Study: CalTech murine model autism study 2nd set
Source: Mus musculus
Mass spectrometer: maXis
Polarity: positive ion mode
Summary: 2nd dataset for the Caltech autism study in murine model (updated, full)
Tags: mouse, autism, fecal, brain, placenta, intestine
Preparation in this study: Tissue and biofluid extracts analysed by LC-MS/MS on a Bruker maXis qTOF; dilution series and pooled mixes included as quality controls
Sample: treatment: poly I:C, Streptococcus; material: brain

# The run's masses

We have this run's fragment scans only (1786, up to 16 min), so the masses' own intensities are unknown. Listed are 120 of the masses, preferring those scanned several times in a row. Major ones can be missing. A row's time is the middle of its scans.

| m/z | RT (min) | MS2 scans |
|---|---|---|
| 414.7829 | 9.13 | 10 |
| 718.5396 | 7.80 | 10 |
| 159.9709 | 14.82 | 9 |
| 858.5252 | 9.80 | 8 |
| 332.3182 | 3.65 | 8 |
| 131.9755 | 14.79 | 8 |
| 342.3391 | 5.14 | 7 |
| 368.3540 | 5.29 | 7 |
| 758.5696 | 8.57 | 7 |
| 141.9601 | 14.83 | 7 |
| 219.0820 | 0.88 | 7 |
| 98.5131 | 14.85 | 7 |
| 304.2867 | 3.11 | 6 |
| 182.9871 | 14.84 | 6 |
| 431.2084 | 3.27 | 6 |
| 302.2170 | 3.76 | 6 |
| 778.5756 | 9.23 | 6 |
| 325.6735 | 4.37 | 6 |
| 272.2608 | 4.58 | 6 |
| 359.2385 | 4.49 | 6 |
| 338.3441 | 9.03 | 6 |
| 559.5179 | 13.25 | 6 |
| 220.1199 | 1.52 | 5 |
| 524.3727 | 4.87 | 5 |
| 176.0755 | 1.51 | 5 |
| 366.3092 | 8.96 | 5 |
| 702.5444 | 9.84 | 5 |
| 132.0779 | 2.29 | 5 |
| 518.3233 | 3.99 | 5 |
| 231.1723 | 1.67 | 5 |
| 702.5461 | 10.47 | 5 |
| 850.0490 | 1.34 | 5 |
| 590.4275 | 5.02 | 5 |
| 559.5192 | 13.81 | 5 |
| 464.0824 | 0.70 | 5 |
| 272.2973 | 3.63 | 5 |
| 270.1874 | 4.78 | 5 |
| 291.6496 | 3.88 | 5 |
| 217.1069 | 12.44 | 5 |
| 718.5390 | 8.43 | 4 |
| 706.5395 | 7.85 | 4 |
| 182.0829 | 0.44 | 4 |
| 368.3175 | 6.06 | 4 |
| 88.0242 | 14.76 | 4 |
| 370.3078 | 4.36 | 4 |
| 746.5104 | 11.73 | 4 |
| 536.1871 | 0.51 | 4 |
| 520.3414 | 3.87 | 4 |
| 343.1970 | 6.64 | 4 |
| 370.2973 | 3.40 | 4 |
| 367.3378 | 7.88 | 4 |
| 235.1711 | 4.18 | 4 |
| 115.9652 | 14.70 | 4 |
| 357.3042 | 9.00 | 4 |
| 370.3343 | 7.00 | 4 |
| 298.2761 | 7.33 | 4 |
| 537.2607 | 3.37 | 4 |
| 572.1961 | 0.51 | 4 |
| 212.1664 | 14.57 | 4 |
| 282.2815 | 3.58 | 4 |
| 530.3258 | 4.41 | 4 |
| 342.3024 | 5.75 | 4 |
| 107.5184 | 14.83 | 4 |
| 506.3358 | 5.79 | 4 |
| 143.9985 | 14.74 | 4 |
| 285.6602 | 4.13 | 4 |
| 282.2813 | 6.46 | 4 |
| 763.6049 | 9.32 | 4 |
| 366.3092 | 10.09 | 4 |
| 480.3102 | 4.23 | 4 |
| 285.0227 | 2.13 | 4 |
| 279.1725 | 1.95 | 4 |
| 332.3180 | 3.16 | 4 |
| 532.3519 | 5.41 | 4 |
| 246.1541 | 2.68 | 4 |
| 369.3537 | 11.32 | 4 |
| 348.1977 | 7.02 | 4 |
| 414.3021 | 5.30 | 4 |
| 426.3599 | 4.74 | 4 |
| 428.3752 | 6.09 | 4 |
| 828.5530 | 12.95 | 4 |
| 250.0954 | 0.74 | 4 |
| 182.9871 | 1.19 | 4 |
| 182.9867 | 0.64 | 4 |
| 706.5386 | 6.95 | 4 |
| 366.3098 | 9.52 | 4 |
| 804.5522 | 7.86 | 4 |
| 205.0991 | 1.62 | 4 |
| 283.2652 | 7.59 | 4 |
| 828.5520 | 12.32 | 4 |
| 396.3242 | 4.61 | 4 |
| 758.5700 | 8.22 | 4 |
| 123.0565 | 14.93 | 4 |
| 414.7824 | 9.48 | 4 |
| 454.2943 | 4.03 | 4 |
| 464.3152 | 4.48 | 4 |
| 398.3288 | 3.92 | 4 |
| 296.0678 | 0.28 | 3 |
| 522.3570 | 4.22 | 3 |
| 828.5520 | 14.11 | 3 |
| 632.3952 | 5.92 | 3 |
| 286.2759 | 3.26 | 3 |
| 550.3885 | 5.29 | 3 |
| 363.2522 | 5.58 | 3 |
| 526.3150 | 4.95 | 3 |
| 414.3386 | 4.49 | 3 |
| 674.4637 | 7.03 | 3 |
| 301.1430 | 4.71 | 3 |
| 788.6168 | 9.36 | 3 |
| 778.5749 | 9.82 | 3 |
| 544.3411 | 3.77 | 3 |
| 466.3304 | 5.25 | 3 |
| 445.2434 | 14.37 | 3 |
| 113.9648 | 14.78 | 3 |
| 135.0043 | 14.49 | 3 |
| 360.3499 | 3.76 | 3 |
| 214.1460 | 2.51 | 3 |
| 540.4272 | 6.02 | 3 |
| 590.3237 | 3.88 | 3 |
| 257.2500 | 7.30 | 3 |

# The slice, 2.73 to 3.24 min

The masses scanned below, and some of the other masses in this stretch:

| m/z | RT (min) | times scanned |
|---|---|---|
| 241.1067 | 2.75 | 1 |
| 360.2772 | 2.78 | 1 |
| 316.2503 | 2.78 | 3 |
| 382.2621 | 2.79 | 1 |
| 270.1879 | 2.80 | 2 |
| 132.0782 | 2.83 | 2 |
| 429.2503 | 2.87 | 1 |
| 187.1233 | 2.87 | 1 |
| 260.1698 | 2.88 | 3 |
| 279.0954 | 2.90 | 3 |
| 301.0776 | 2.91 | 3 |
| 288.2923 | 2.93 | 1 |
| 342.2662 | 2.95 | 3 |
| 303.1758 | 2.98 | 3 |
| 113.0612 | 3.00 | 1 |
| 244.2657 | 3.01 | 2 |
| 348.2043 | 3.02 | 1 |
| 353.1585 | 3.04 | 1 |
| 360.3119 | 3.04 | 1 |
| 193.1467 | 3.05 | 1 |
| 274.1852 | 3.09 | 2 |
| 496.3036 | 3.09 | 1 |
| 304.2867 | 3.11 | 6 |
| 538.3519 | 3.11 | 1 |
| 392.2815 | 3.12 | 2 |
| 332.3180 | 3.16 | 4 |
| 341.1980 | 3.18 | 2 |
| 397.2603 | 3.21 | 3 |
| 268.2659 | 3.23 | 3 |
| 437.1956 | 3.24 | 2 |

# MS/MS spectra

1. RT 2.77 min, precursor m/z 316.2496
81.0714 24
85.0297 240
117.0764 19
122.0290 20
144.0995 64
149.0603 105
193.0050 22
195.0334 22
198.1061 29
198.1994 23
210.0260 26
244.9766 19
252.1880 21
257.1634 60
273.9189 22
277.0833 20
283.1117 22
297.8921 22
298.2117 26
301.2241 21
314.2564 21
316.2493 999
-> Tentative composition C17H34NO4+. Confidence 0.66. Likely class: Fatty Acyls.
Peak assignments:
- m/z 81.0714 C6H9+
- m/z 85.0297 C4H5O2+
- m/z 149.0603 C9H9O2+
- m/z 316.2493 C17H34NO4+ precursor

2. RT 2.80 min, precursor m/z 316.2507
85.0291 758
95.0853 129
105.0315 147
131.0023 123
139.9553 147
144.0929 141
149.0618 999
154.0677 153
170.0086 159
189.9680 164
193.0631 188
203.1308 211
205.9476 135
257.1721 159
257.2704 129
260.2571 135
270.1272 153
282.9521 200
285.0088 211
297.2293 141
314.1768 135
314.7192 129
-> Ranked ion formulas (unconfirmed): C17H34NO4+, score 0.33.

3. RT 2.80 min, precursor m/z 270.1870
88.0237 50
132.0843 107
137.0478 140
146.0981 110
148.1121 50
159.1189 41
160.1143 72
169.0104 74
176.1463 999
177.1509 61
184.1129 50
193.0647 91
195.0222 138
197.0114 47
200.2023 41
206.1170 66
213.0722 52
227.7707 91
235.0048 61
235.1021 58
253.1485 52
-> Ion C18H24NO+, likely [M+H]+ of C18H23NO; structure open. This scan alone may not settle the call. Confidence 0.88.
Peak assignments:
- m/z 146.0981 C10H12N+
- m/z 148.1121 C10H14N+
- m/z 159.1189 C12H15+
- m/z 160.1143 C11H14N+
- m/z 176.1463 C12H18N+ (loss of C6H6O)
- m/z 184.1129 C13H14N+ (loss of C5H10O)

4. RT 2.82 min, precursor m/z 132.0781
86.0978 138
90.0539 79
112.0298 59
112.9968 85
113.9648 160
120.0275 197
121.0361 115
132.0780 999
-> Tentative composition C4H10N3O2+. This scan alone may not settle the call.

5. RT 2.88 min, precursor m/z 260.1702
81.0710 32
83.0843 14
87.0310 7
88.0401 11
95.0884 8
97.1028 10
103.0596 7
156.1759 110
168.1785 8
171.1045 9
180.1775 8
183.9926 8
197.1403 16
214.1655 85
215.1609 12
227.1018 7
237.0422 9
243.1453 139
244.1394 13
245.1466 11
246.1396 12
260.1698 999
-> Tentative composition C13H26NO2S+. Confidence 0.55.
Peak assignments:
- m/z 81.0710 C6H9+
- m/z 83.0843 C6H11+
- m/z 88.0401 C3H6NO2+
- m/z 97.1028 C7H13+
- m/z 103.0596 C5H11S+
- m/z 156.1759 C10H22N+
- m/z 180.1775 C12H22N+ (loss of CH4O2S)
- m/z 214.1655 C12H24NS+ (loss of CH2O2)
- m/z 243.1453 C13H23O2S+ (loss of NH3)
- m/z 244.1394 C12H22NO2S+ (loss of CH4)
- m/z 260.1698 C13H26NO2S+ precursor
Structure candidates for C13H25NO2S [M+H]+, most likely first:
- 0.44 CCCCCC=CCCCNC(CS)C(=O)O
- 0.56 none of these

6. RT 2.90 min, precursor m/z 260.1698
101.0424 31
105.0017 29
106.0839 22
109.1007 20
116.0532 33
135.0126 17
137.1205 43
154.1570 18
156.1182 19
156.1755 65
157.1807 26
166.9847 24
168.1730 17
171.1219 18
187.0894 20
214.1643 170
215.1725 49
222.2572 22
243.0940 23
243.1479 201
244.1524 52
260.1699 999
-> Tentative composition C13H26NO2S+. This scan alone may not settle the call. Confidence 0.75.
Peak assignments:
- m/z 101.0424 C5H9S+
- m/z 105.0017 C3H5O2S+
- m/z 109.1007 C8H13+
- m/z 116.0532 C5H10NS+
- m/z 156.1755 C10H22N+
- m/z 171.1219 C10H19S+ (loss of C3H7NO2)
- m/z 214.1643 C12H24NS+ (loss of CH2O2)
- m/z 260.1699 C13H26NO2S+ precursor
Structure candidates for C13H25NO2S [M+H]+, most likely first:
- 0.11 2-nonyl-1,3-thiazolidine-4-carboxylic acid, CCCCCCCCCC1NC(C(=O)O)CS1
- 0.89 none of these

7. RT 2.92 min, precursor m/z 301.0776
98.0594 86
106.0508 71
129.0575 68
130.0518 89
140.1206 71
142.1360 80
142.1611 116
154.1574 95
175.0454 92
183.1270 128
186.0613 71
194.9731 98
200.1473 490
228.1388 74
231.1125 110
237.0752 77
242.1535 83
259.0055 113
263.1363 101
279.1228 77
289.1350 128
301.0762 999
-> Tentative composition C18H15NaOP+. This ion alone may not settle the call.

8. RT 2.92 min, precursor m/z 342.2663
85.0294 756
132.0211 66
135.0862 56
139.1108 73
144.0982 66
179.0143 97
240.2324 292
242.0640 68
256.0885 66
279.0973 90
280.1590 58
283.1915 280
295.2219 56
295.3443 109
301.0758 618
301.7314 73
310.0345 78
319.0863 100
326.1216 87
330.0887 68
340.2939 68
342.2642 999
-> Tentative composition C19H36NO4+. Confidence 0.53.
Peak assignments:
- m/z 85.0294 C4H5O2+
- m/z 139.1108 C9H15O+
- m/z 240.2324 C15H30NO+
- m/z 283.1915 C16H27O4+ (loss of C3H9N)
- m/z 342.2642 C19H36NO4+ precursor

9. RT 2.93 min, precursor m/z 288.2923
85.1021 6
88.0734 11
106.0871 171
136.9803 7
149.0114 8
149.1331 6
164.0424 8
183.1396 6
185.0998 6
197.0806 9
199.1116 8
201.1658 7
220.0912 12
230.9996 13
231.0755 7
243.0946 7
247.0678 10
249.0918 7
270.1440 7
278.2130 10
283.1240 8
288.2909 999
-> Tentative composition C17H38NO2+. Confidence 0.66.
Peak assignments:
- m/z 106.0871 C4H12NO2+
- m/z 288.2909 C17H38NO2+ precursor
Structure candidates for C17H34O2 [M+NH4]+, most likely first:
- 0.26 FA 17:0, CCCCCCCCCCCCCCCCC(=O)O
- 0.12 Methyl hexadecanoate, CCCCCCCCCCCCCCCC(=O)OC
- 0.62 none of these

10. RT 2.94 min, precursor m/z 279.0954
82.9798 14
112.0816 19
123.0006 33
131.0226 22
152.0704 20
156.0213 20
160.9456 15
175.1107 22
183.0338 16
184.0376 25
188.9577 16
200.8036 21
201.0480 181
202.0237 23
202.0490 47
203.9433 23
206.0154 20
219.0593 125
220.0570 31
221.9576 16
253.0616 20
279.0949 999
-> Tentatively Triphenylphosphine oxide, O=P(c1ccccc1)(c1ccccc1)c1ccccc1 (C18H15OP, [M+H]+).

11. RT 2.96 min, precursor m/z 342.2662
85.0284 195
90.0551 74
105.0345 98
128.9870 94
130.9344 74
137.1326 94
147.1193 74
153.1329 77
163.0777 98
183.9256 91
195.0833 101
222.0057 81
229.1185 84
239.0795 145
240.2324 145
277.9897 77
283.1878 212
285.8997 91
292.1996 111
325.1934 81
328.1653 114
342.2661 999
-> Tentative composition C19H36NO4+. This scan alone may not settle the call.

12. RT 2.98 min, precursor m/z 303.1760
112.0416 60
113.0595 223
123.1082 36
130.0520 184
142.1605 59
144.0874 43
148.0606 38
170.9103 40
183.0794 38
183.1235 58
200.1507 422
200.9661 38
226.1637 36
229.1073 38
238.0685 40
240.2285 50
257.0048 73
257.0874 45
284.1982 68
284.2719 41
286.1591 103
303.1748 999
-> By mass alone: 142.1605 C9H20N+, 112.0416 C5H6NO2+.

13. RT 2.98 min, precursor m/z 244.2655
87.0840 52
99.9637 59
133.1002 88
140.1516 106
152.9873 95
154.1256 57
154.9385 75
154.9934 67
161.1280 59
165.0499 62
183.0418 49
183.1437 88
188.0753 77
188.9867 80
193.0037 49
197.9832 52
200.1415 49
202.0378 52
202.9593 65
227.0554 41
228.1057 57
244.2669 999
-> Tentative composition C15H34NO+. This scan alone may not settle the call.

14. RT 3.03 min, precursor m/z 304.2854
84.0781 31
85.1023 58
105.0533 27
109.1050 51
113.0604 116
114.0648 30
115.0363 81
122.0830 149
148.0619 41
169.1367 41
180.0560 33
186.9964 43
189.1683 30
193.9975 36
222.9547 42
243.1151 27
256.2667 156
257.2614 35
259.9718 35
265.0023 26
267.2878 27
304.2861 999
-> Tentative composition C17H38NO3+.

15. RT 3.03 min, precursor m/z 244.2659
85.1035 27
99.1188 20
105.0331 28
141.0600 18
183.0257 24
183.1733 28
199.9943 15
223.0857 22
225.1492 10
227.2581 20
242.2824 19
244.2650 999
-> Tentative composition C15H34NO+. This scan alone may not settle the call.

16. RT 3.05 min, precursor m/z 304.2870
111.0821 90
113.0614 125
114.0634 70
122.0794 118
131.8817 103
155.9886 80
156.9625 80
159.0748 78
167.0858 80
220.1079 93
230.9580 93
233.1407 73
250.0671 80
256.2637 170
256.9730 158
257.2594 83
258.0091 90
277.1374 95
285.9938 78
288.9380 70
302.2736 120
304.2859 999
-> Tentative composition C17H38NO3+. This scan alone may not settle the call.

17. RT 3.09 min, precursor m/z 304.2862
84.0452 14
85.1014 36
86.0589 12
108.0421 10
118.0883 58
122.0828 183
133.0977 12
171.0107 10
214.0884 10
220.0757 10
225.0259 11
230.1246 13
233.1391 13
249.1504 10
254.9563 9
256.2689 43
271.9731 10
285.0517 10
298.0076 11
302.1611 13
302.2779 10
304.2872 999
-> Tentative composition C17H38NO3+. Confidence 0.72.
Peak assignments:
- m/z 84.0452 C4H6NO+
- m/z 85.1014 C6H13+
- m/z 86.0589 C4H8NO+
- m/z 118.0883 C5H12NO2+
- m/z 122.0828 C4H12NO3+
- m/z 304.2872 C17H38NO3+ precursor

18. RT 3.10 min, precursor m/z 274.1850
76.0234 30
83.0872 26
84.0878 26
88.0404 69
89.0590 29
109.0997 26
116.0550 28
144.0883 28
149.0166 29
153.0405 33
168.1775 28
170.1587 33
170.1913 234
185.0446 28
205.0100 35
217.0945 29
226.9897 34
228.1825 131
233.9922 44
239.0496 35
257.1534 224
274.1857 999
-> By mass alone: 170.1913 C11H24N+, 168.1775 C11H22N+, 89.0590 C4H9O2+, 88.0404 C3H6NO2+, 83.0872 C6H11+.

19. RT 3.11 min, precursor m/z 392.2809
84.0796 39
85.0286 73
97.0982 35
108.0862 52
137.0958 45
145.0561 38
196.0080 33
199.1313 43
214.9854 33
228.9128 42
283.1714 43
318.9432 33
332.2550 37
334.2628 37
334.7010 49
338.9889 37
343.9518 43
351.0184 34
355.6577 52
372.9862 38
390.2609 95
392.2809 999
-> By mass alone: 84.0796 C5H10N+. Possible markers: 84.0796 (lysine or pipecolate immonium).

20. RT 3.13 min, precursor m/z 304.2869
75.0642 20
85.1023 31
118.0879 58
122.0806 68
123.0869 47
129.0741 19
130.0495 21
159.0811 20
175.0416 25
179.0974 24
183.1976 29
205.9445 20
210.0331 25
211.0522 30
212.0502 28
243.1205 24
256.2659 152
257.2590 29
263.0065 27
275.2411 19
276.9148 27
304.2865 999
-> Tentative composition C17H38NO3+. This scan alone may not settle the call.

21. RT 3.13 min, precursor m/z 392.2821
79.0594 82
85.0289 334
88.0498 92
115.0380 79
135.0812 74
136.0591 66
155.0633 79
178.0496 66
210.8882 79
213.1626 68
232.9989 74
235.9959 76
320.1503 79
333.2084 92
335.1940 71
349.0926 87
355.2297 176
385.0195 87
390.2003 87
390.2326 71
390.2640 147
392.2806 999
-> Losses from the precursor: C3H9N to 333.2084. Ranked ion formulas (unconfirmed): C23H38NO4+, score 0.14.

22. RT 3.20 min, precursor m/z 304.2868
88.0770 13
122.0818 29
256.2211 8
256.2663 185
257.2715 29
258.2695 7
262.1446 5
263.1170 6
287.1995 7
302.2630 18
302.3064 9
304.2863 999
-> Tentatively N,N-bis(2-hydroxyethyl)tridecan-1-amine oxide, CCCCCCCCCCCCC[N+]([O-])(CCO)CCO or a related isomer (C17H37NO3, [M+H]+). Confidence 0.52. Likely class: Organonitrogen compounds.
Peak assignments:
- m/z 88.0770 C4H10NO+
- m/z 122.0818 C4H12NO3+
- m/z 256.2663 C16H34NO+ (loss of CH4O2)
- m/z 304.2863 C17H38NO3+ precursor
Structure candidates for C17H37NO3 [M+H]+, most likely first:
- 0.39 N,N-bis(2-hydroxyethyl)tridecan-1-amine oxide, CCCCCCCCCCCCC[N+]([O-])(CCO)CCO
- 0.61 none of these

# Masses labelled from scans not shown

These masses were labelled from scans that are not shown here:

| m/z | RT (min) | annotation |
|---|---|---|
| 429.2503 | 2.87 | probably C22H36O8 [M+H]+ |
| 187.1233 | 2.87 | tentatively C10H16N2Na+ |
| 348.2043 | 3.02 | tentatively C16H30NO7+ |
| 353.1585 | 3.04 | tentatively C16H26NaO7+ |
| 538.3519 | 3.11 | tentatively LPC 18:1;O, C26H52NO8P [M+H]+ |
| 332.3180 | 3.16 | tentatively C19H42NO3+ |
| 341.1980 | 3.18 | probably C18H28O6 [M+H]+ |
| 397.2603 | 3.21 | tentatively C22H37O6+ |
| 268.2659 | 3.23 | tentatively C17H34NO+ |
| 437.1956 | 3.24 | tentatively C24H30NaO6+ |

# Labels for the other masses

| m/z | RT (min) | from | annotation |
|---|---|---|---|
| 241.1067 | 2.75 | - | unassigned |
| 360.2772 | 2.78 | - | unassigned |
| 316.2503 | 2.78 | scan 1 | tentatively C17H34NO4+ |
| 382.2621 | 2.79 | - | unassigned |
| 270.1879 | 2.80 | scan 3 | probably C18H23NO [M+H]+ |
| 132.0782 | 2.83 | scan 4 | tentatively C4H10N3O2+ |
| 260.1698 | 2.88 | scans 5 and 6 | tentatively C13H26NO2S+ |
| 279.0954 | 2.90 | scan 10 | tentatively Triphenylphosphine oxide, C18H15OP [M+H]+, usually a lab contaminant |
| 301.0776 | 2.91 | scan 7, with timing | probably [M+Na]+ of the molecule that gives 279.0954 (tentatively Triphenylphosphine oxide), usually a lab contaminant |
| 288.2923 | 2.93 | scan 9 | tentatively C17H38NO2+ |
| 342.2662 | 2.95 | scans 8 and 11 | tentatively C19H36NO4+ |
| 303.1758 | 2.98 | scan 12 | unassigned |
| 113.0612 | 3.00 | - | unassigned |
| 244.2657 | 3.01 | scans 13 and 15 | tentatively C15H34NO+ |
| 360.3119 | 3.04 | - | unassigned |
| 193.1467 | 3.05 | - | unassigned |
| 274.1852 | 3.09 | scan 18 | unassigned |
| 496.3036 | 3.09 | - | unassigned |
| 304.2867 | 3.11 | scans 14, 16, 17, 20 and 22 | tentatively N,N-bis(2-hydroxyethyl)tridecan-1-amine oxide or an isomer, C17H37NO3 [M+H]+, usually a lab contaminant |
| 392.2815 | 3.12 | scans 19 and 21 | unassigned |

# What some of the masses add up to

- At 2.90 min, 2 masses probably come from one molecule, tentatively Triphenylphosphine oxide (C18H15OP), usually a lab contaminant: 279.0954 [M+H]+ and 301.0776 [M+Na]+.